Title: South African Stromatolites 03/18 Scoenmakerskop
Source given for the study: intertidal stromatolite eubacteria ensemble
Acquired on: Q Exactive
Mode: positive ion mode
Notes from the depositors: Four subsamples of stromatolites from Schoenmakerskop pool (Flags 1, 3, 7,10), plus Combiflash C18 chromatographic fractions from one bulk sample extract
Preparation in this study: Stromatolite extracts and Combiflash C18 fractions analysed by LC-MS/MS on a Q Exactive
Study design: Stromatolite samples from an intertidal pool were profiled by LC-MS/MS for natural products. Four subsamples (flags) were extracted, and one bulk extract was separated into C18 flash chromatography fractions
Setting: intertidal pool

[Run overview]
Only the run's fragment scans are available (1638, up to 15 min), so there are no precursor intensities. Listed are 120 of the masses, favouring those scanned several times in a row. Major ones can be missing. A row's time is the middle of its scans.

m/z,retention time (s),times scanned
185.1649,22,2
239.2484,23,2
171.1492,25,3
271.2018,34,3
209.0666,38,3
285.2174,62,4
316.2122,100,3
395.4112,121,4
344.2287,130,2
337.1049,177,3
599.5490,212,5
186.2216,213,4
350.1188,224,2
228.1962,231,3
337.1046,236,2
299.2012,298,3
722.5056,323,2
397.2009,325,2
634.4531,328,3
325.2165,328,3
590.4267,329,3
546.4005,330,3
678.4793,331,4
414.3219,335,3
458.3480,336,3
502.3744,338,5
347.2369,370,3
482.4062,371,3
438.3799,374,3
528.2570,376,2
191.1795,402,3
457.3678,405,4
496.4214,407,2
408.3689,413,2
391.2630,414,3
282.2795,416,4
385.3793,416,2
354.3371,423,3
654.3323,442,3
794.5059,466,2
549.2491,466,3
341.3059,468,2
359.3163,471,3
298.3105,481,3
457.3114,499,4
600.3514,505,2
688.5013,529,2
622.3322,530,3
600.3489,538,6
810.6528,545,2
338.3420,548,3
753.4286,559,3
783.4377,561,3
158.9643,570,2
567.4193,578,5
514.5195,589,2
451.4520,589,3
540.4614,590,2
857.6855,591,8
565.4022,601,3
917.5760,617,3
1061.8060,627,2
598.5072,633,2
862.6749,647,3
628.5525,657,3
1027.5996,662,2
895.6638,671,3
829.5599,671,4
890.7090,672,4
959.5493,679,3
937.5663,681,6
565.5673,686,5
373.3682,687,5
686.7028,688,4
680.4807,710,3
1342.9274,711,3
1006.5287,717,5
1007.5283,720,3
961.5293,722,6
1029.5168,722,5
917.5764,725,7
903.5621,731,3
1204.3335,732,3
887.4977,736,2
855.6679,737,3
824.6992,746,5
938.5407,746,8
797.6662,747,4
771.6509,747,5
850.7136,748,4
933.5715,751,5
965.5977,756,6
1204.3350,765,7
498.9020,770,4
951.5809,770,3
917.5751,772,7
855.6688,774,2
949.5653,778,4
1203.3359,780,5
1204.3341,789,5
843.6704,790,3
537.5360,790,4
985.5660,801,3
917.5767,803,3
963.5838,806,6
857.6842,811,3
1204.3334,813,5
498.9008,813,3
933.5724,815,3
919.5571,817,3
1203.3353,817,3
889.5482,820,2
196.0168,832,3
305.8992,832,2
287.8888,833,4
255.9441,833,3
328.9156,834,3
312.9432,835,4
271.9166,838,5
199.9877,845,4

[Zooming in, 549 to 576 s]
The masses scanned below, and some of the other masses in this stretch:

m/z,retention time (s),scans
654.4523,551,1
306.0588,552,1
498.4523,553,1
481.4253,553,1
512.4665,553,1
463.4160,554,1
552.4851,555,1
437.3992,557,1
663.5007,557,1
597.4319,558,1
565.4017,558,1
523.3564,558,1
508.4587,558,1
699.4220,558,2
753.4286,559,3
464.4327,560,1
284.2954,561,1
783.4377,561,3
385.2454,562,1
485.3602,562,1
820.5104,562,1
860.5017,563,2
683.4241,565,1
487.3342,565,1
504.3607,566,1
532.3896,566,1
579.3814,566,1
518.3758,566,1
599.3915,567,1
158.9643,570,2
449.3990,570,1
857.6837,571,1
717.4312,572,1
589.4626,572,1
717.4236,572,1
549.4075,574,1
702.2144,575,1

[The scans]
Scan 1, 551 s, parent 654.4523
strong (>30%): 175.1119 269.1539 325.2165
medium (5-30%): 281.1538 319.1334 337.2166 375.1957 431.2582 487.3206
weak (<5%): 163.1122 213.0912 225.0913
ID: Tentatively CC(C)(C)c1ccc(O)c(Cc2cc(C(C)(C)C)cc(Cc3cc(C(C)(C)C)cc(Cc4cc(C(C)(C)C)ccc4O)c3O)c2O)c1 or a related isomer (C43H56O4, [M+NH4]+).
Fragment ions:
  487.3206 C33H43O3+
  431.2582 C29H35O3+
  375.1957 C25H27O3+
  337.2166 C23H29O2+
  325.2165 C22H29O2+
  319.1334 C21H19O3+
  281.1538 C19H21O2+
  269.1539 C18H21O2+
  225.0913 C15H13O2+
  213.0912 C14H13O2+
  175.1119 C12H15O+
  163.1122 C11H15O+
Chance of each structure for C43H56O4 [M+NH4]+:
  CC(C)(C)c1ccc(O)c(Cc2cc(C(C)(C)C)cc(Cc3cc(C(C)(C)C)cc(Cc4cc(C(C)(C)C)ccc4O)c3O)c2O)c1 (0.28)
  CC(C)(C)c1cc(Cc2ccc(O)c(C(C)(C)C)c2)c(O)c(Cc2cc(C(C)(C)C)cc(Cc3ccc(O)c(C(C)(C)C)c3)c2O)c1 (0.06)
  CC(C)(C)c1cc(C(c2ccc(O)c(C(C)(C)C)c2)C(C)(c2ccc(O)c(C(C)(C)C)c2)c2ccc(O)c(C(C)(C)C)c2)ccc1O (0.04)
  not listed (0.62)

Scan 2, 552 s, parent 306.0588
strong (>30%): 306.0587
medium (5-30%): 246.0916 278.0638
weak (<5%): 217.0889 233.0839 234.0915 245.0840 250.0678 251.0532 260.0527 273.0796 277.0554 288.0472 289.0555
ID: C18H12NO2S+; most likely C18H11NO2S as [M+H]+. No structure assigned.
Fragment ions:
  306.0587 precursor
  288.0472 C18H10NOS+ (loss of H2O)
  278.0638 C17H12NOS+ (loss of CO)
  273.0796 C18H11NO2+•
  260.0527 C17H10NS+ (loss of CH2O2)
  251.0532 C16H11OS+ (loss of C2HNO)
  246.0916 C17H12NO+ (loss of COS)
  245.0840 C17H11NO+•
  234.0915 C16H12NO+ (loss of C2OS)
  233.0839 C16H11NO+•
  217.0889 C16H11N+•

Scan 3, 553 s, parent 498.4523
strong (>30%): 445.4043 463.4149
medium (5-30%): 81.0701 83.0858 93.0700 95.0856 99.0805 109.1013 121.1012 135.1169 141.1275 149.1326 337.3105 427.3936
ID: C30H60NO4+; most likely C30H56O4 as [M+NH4]+. No structure assigned. Class: Fatty Acyls.
Fragment ions:
  463.4149 C30H55O3+ (loss of H2O + NH3)
  445.4043 C30H53O2+ (loss of 2 H2O + NH3)
  427.3936 C30H51O+
  337.3105 C22H41O2+
  149.1326 C11H17+
  141.1275 C9H17O+
  135.1169 C10H15+
  121.1012 C9H13+
  109.1013 C8H13+
  99.0805 C6H11O+
  95.0856 C7H11+
  93.0700 C7H9+
  83.0858 C6H11+
  81.0701 C6H9+
Chance of each structure for C30H56O4 [M+NH4]+:
  CCCCCC(=O)CCCC(=O)CCCCCCCCCCCCCCCCCCCC(=O)O (in silico) (0.07)
  CCCCCCCCCCCCCCCCC(C)C1OC1CC1CC1CC(O)C(CC)C(=O)O (0.03)
  not listed (0.90)

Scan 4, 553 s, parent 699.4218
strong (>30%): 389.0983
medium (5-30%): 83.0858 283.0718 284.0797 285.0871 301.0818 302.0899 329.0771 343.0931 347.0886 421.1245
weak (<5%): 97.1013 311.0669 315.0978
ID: Candidate ion formulas, none certain: C39H59N2O9+ 0.21. Small ions: 83.0858 C6H11+.

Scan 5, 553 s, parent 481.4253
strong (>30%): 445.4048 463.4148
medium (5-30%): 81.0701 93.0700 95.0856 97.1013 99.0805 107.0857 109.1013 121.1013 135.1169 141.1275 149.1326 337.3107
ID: Comes out with scan 3, and together they fit one molecule, C30H56O4, as [M+NH4]+ there and [M+H]+ here. That would make the ion C30H57O4+.
Fragment ions:
  463.4148 C30H55O3+ (loss of H2O)
  445.4048 C30H53O2+ (loss of 2 H2O)
  337.3107 C22H41O2+
  149.1326 C11H17+
  141.1275 C9H17O+
  135.1169 C10H15+
  121.1013 C9H13+
  109.1013 C8H13+
  107.0857 C8H11+
  99.0805 C6H11O+
  97.1013 C7H13+
  95.0856 C7H11+
  93.0700 C7H9+
  81.0701 C6H9+

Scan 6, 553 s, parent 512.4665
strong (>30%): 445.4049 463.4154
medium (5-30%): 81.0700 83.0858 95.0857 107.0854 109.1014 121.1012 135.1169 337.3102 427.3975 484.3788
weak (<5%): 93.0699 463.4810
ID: Ion formula probably C31H62NO4+.
Fragment ions:
  463.4154 C30H55O3+
  445.4049 C30H53O2+
  337.3102 C22H41O2+
  135.1169 C10H15+
  121.1012 C9H13+
  109.1014 C8H13+
  107.0854 C8H11+
  95.0857 C7H11+
  93.0699 C7H9+
  83.0858 C6H11+
  81.0700 C6H9+

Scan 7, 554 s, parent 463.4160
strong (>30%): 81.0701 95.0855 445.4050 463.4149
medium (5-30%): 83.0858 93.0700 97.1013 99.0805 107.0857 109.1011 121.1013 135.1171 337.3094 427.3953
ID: Appears at about the same time as scan 3, and together they fit one molecule, C30H56O4, as [M+NH4]+ there and [M+H-H2O]+ here. So this ion is probably C30H55O3+.
Fragment ions:
  463.4149 precursor
  445.4050 C30H53O2+ (loss of H2O)
  427.3953 C30H51O+ (loss of 2 H2O)
  337.3094 C22H41O2+
  135.1171 C10H15+
  121.1013 C9H13+
  109.1011 C8H13+
  107.0857 C8H11+
  99.0805 C6H11O+
  97.1013 C7H13+
  95.0855 C7H11+
  93.0700 C7H9+
  83.0858 C6H11+
  81.0701 C6H9+

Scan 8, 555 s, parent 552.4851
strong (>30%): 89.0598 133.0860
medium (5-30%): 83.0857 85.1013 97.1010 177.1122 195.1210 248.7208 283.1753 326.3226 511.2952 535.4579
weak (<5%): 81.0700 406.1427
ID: Tentatively CCCCCCCCCCCCCCCCCCOCCOCCOCCOCCOCCOCCO or a related isomer (C30H62O7, [M+NH4]+). Class: Organooxygen compounds.
Fragment ions:
  535.4579 C30H63O7+ (loss of NH3)
  283.1753 C12H27O7+
  97.1010 C7H13+
  85.1013 C6H13+
  83.0857 C6H11+
  81.0700 C6H9+

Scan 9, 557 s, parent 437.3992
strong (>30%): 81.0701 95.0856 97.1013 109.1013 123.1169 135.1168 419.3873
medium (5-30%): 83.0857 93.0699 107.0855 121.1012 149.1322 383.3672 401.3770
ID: Ion formula C28H53O3+; adduct and structure open.
Fragment ions:
  419.3873 C28H51O2+ (loss of H2O)
  401.3770 C28H49O+ (loss of 2 H2O)
  383.3672 C28H47+ (loss of 3 H2O)
  149.1322 C11H17+
  135.1168 C10H15+
  123.1169 C9H15+
  121.1012 C9H13+
  109.1013 C8H13+
  107.0855 C8H11+
  97.1013 C7H13+
  95.0856 C7H11+
  93.0699 C7H9+
  83.0857 C6H11+
  81.0701 C6H9+

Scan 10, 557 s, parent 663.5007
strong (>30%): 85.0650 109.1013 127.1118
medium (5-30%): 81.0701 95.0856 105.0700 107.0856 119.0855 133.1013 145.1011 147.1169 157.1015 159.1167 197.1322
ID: Candidate ion formulas, none certain: C43H67O5+ 0.16. Small ions: 159.1167 C12H15+, 157.1015 C12H13+, 147.1169 C11H15+, 145.1011 C11H13+, 133.1013 C10H13+, 127.1118 C8H15O+, 119.0855 C9H11+, 109.1013 C8H13+, 107.0856 C8H11+, 105.0700 C8H9+, 95.0856 C7H11+, 85.0650 C5H9O+, 81.0701 C6H9+.

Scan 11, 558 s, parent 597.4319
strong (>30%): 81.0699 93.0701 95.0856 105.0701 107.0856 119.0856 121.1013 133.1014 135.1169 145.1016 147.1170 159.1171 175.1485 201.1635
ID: Ion formula probably C41H57O3+.
Fragment ions:
  201.1635 C15H21+
  175.1485 C13H19+
  159.1171 C12H15+
  147.1170 C11H15+
  145.1016 C11H13+
  135.1169 C10H15+
  133.1014 C10H13+
  121.1013 C9H13+
  119.0856 C9H11+
  107.0856 C8H11+
  105.0701 C8H9+
  95.0856 C7H11+
  93.0701 C7H9+
  81.0699 C6H9+

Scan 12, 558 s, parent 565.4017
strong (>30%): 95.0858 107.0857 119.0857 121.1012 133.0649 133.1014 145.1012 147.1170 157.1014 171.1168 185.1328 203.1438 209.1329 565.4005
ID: Candidate ion formulas, none certain: C33H58O5P+ 0.26; C35H53N2O4+ 0.11. Small ions: 171.1168 C13H15+, 157.1014 C12H13+, 147.1170 C11H15+, 145.1012 C11H13+, 133.1014 C10H13+, 121.1012 C9H13+, 119.0857 C9H11+, 107.0857 C8H11+, 95.0858 C7H11+.

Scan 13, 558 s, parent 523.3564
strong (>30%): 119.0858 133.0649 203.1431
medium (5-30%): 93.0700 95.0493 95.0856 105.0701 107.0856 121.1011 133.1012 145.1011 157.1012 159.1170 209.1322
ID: Candidate ion formulas, none certain: C29H51N2O4S+ 0.59; C37H47O2+ 0.21. Under C29H51N2O4S+: fragments: 203.1431 C14H19O+, 159.1170 C12H15+, 157.1012 C12H13+, 145.1011 C11H13+, 133.1012 C10H13+, 133.0649 C9H9O+, 121.1011 C9H13+, 119.0858 C9H11+, 107.0856 C8H11+, 105.0701 C8H9+, 95.0856 C7H11+, 95.0493 C6H7O+, 93.0700 C7H9+.

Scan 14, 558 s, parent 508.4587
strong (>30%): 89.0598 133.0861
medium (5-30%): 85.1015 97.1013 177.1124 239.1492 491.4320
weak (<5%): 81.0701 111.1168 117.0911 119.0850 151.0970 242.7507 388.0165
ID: Tentatively 2-[2-[2-[2-(2-octadecoxyethoxy)ethoxy]ethoxy]ethoxy]ethanol, CCCCCCCCCCCCCCCCCCOCCOCCOCCOCCOCCO or a related isomer (C28H58O6, [M+NH4]+). Class: Organooxygen compounds.
Fragment ions:
  491.4320 C28H59O6+ (loss of NH3)
  239.1492 C10H23O6+
  151.0970 C6H15O4+
  97.1013 C7H13+
  85.1015 C6H13+

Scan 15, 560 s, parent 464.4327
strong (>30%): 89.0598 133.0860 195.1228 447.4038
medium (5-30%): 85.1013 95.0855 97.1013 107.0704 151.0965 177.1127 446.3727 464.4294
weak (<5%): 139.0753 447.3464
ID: Tentatively 2-[2-[2-(2-octadecoxyethoxy)ethoxy]ethoxy]ethanol, CCCCCCCCCCCCCCCCCCOCCOCCOCCOCCO or a related isomer (C26H54O5, [M+NH4]+).
Fragment ions:
  464.4294 precursor
  447.4038 C26H55O5+ (loss of NH3)
  195.1228 C8H19O5+
  151.0965 C6H15O4+
  139.0753 C8H11O2+
  107.0704 C4H11O3+
  97.1013 C7H13+
  95.0855 C7H11+
  85.1013 C6H13+

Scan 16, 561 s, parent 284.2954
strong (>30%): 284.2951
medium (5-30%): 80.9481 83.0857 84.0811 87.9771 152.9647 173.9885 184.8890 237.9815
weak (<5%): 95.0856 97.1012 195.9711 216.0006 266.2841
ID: C18H38NO+; most likely C18H37NO as [M+H]+. No structure assigned.

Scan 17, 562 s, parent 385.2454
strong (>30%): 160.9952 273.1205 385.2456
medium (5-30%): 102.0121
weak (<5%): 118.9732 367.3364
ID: C19H37N4S2+; most likely C19H36N4S2 as [M+H]+. No structure assigned.
Fragment ions:
  385.2456 precursor
  273.1205 C11H21N4S2+
  118.9732 C2H3N2S2+
Chance of each structure for C19H36N4S2 [M+H]+:
  4,6-bis(octylsulfanyl)-1,3,5-triazin-2-amine, CCCCCCCCSc1nc(N)nc(SCCCCCCCC)n1 (0.23)
  6-(dioctylamino)-1H-1,3,5-triazine-2,4-dithione, CCCCCCCCN(CCCCCCCC)c1nc(=S)[nH]c(=S)[nH]1 (0.09)
  CCCCC(CC)CSc1nc(N)nc(SCC(CC)CCCC)n1 (in silico) (0.07)
  6-[bis(2-ethylhexyl)amino]-1H-1,3,5-triazine-2,4-dithione, CCCCC(CC)CN(CC(CC)CCCC)c1nc(=S)[nH]c(=S)[nH]1 (0.03)
  not listed (0.58)

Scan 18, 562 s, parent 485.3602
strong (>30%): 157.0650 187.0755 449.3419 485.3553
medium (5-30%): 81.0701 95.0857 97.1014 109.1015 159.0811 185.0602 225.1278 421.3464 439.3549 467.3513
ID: Elutes with scan 15, and the two masses fit one molecule, C26H54O5, as [M+NH4]+ there and [M+K]+ here. Without that clue: Mass differences fit CH2O2 to 439.3549. Small ions: 109.1015 C8H13+, 97.1014 C7H13+, 95.0857 C7H11+, 81.0701 C6H9+.

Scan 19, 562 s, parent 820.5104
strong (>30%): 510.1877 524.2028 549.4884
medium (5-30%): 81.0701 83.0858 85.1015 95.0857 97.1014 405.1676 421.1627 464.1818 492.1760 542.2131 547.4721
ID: Ion formula probably C38H80NO13P2+.
Fragment ions:
  549.4884 C35H65O4+
  547.4721 C35H63O4+
  542.2131 C18H42NO13P2+
  524.2028 C18H40NO12P2+
  510.1877 C17H38NO12P2+
  492.1760 C17H36NO11P2+
  464.1818 C16H36NO10P2+
  421.1627 C18H30O9P+
  405.1676 C18H30O8P+
  97.1014 C7H13+
  95.0857 C7H11+
  85.1015 C6H13+
  83.0858 C6H11+
  81.0701 C6H9+

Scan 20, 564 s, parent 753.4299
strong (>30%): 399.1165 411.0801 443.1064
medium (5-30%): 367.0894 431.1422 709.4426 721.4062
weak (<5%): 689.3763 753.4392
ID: Candidate ion formulas, none certain: C40H62N2NaO10+ 0.32.

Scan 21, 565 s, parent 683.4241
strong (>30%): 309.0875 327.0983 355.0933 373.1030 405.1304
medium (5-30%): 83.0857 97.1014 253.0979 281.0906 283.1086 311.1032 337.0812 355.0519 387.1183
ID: Small ions: 97.1014 C7H13+, 83.0857 C6H11+.

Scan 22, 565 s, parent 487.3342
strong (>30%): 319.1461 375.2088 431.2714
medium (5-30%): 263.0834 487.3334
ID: C30H48O3P+; most likely C30H47O3P as [M+H]+. No structure assigned.
Fragment ions:
  487.3334 precursor
  431.2714 C26H40O3P+ (loss of C4H8)
  375.2088 C22H32O3P+
  319.1461 C18H24O3P+
  263.0834 C14H16O3P+
Chance of each structure for C30H47O3P [M+H]+:
  CCP(=O)(Oc1ccc(C(C)(C)C)cc1C(C)(C)C)Oc1ccc(C(C)(C)C)cc1C(C)(C)C (in silico) (0.08)
  bis(2,4-ditert-butyl-6-methylphenyl) hydrogen phosphite, Cc1cc(C(C)(C)C)cc(C(C)(C)C)c1OP(O)Oc1c(C)cc(C(C)(C)C)cc1C(C)(C)C (0.06)
  bis(2,4-ditert-butylphenyl) ethyl phosphite, CCOP(Oc1ccc(C(C)(C)C)cc1C(C)(C)C)Oc1ccc(C(C)(C)C)cc1C(C)(C)C (0.04)
  bis(2,6-ditert-butyl-4-methylphenyl) hydrogen phosphite, Cc1cc(C(C)(C)C)c(OP(O)Oc2c(C(C)(C)C)cc(C)cc2C(C)(C)C)c(C(C)(C)C)c1 (0.04)
  not listed (0.78)

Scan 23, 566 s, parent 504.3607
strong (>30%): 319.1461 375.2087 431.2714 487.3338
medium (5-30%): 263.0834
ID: Appears at about the same time as scan 22, and together they fit one molecule, C30H47O3P, as [M+H]+ there and [M+NH4]+ here. That would make the ion C30H51NO3P+.
Fragment ions:
  487.3338 C30H48O3P+ (loss of NH3)
  431.2714 C26H40O3P+ (loss of C4H11N)
  375.2087 C22H32O3P+
  319.1461 C18H24O3P+
  263.0834 C14H16O3P+

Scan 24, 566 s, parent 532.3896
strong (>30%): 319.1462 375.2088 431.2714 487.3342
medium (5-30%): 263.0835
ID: Ion formula C32H55NO3P+; adduct and structure open.
Fragment ions:
  487.3342 C30H48O3P+ (loss of C2H7N)
  431.2714 C26H40O3P+
  375.2088 C22H32O3P+
  319.1462 C18H24O3P+
  263.0835 C14H16O3P+

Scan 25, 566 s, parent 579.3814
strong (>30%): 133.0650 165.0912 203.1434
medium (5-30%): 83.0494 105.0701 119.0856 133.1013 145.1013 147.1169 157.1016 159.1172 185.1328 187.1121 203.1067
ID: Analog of Canthaxanthin (Euglenanone) (CC(C=CC=C(C)C=CC1=C(C)C(=O)CCC1(C)C)=CC=CC=C(C)C=CC=C(C)C=CC1=C(C)C(=O)CCC1(C)C); mass difference +13.9793, +O -H2. Likely C40H50O3, observed as [M+H]+. Likely change: CH2 oxidized to a carbonyl. The scaffold is a hypothesis.
Fragment ions:
  203.1434 C14H19O+
  187.1121 C13H15O+
  185.1328 C14H17+
  159.1172 C12H15+
  157.1016 C12H13+
  147.1169 C11H15+
  145.1013 C11H13+
  133.1013 C10H13+
  133.0650 C9H9O+
  119.0856 C9H11+
  105.0701 C8H9+
  83.0494 C5H7O+

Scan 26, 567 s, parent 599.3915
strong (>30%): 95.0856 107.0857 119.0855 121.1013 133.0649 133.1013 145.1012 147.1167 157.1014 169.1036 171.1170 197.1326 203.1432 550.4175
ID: Ion formula C36H55O7+; adduct and structure open.
Fragment ions:
  203.1432 C14H19O+
  197.1326 C15H17+
  171.1170 C13H15+
  157.1014 C12H13+
  147.1167 C11H15+
  145.1012 C11H13+
  133.1013 C10H13+
  133.0649 C9H9O+
  121.1013 C9H13+
  119.0855 C9H11+
  107.0857 C8H11+
  95.0856 C7H11+

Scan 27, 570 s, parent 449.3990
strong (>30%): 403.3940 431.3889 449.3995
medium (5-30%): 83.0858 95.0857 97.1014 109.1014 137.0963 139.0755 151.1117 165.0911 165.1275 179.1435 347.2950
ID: Ion formula C29H53O3+; adduct and structure open.
Fragment ions:
  449.3995 precursor
  431.3889 C29H51O2+ (loss of H2O)
  403.3940 C28H51O+ (loss of CH2O2)
  347.2950 C23H39O2+
  179.1435 C12H19O+
  165.1275 C11H17O+
  165.0911 C10H13O2+
  151.1117 C10H15O+
  139.0755 C8H11O2+
  137.0963 C9H13O+
  109.1014 C8H13+
  97.1014 C7H13+
  95.0857 C7H11+
  83.0858 C6H11+

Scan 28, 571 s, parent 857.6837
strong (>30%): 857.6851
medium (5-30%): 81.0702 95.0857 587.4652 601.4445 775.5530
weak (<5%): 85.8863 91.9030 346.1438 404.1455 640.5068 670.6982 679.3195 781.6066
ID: Ion formula probably C51H94NaO8+.
Fragment ions:
  857.6851 precursor
  640.5068 C39H69NaO5+•
  601.4445 C35H62NaO6+
  587.4652 C35H64NaO5+
  95.0857 C7H11+
  81.0702 C6H9+

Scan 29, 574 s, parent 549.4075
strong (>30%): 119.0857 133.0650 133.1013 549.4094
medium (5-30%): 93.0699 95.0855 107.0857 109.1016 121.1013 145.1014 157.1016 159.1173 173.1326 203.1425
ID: C40H53O+; most likely C40H52O as [M+H]+. No structure assigned.
Fragment ions:
  549.4094 precursor
  203.1425 C14H19O+
  173.1326 C13H17+
  159.1173 C12H15+
  157.1016 C12H13+
  145.1014 C11H13+
  133.1013 C10H13+
  133.0650 C9H9O+
  121.1013 C9H13+
  119.0857 C9H11+
  109.1016 C8H13+
  107.0857 C8H11+
  95.0855 C7H11+
  93.0699 C7H9+

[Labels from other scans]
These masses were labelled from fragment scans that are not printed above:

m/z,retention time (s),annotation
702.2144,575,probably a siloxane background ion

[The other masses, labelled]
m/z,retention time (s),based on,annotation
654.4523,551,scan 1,"tentatively CC(C)(C)c1ccc(O)c(Cc2cc(C(C)(C)C)cc(Cc3cc(C(C)(C)C)cc(Cc4cc(C(C)(C)C)ccc4O)c3O)c2O)c1 or an isomer, C43H56O4 [M+NH4]+, usually a lab contaminant"
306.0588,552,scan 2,probably C18H11NO2S [M+H]+
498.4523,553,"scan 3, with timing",probably [M+NH4]+ of the molecule that gives 481.4253 (C30H56O4)
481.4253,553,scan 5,probably C30H56O4 [M+H]+
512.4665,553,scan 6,tentatively C31H62NO4+
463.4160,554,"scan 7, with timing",probably [M+H-H2O]+ of the molecule that gives 481.4253 (C30H56O4)
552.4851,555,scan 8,"tentatively CCCCCCCCCCCCCCCCCCOCCOCCOCCOCCOCCOCCO or an isomer, C30H62O7 [M+NH4]+, usually a lab contaminant"
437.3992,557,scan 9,C28H53O3+
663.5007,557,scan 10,no label
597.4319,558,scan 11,tentatively C41H57O3+
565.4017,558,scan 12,no label
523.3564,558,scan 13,no label
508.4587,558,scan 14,"tentatively 2-[2-[2-[2-(2-octadecoxyethoxy)ethoxy]ethoxy]ethoxy]ethanol or an isomer, C28H58O6 [M+NH4]+, usually a lab contaminant"
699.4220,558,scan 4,no label
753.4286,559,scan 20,no label
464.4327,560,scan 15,"tentatively 2-[2-[2-(2-octadecoxyethoxy)ethoxy]ethoxy]ethanol or an isomer, C26H54O5 [M+NH4]+, usually a lab contaminant"
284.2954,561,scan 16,probably C18H37NO [M+H]+
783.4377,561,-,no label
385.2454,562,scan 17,probably C19H36N4S2 [M+H]+
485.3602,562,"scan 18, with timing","probably [M+K]+ of the molecule that gives 464.4327 (C26H54O5), usually a lab contaminant"
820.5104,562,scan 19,tentatively C38H80NO13P2+
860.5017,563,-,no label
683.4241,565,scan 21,no label
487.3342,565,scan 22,probably C30H47O3P [M+H]+
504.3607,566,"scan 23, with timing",probably [M+NH4]+ of the molecule that gives 487.3342 (C30H47O3P)
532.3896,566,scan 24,C32H55NO3P+
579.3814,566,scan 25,probably C40H50O3 [M+H]+
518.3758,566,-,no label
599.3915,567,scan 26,C36H55O7+
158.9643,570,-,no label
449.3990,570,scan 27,C29H53O3+
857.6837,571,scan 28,tentatively C51H94NaO8+
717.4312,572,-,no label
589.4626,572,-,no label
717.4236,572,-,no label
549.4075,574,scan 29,probably C40H52O [M+H]+

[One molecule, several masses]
- At 553 s, 3 masses probably come from one molecule, C30H56O4: 481.4253 [M+H]+, 498.4523 [M+NH4]+ and 463.4160 [M+H-H2O]+.
- At 560 s, 2 masses probably come from one molecule, tentatively 2-[2-[2-(2-octadecoxyethoxy)ethoxy]ethoxy]ethanol or an isomer (C26H54O5), usually a lab contaminant: 464.4327 [M+NH4]+ and 485.3602 [M+K]+.
- At 565 s, 2 masses probably come from one molecule, C30H47O3P: 487.3342 [M+H]+ and 504.3607 [M+NH4]+.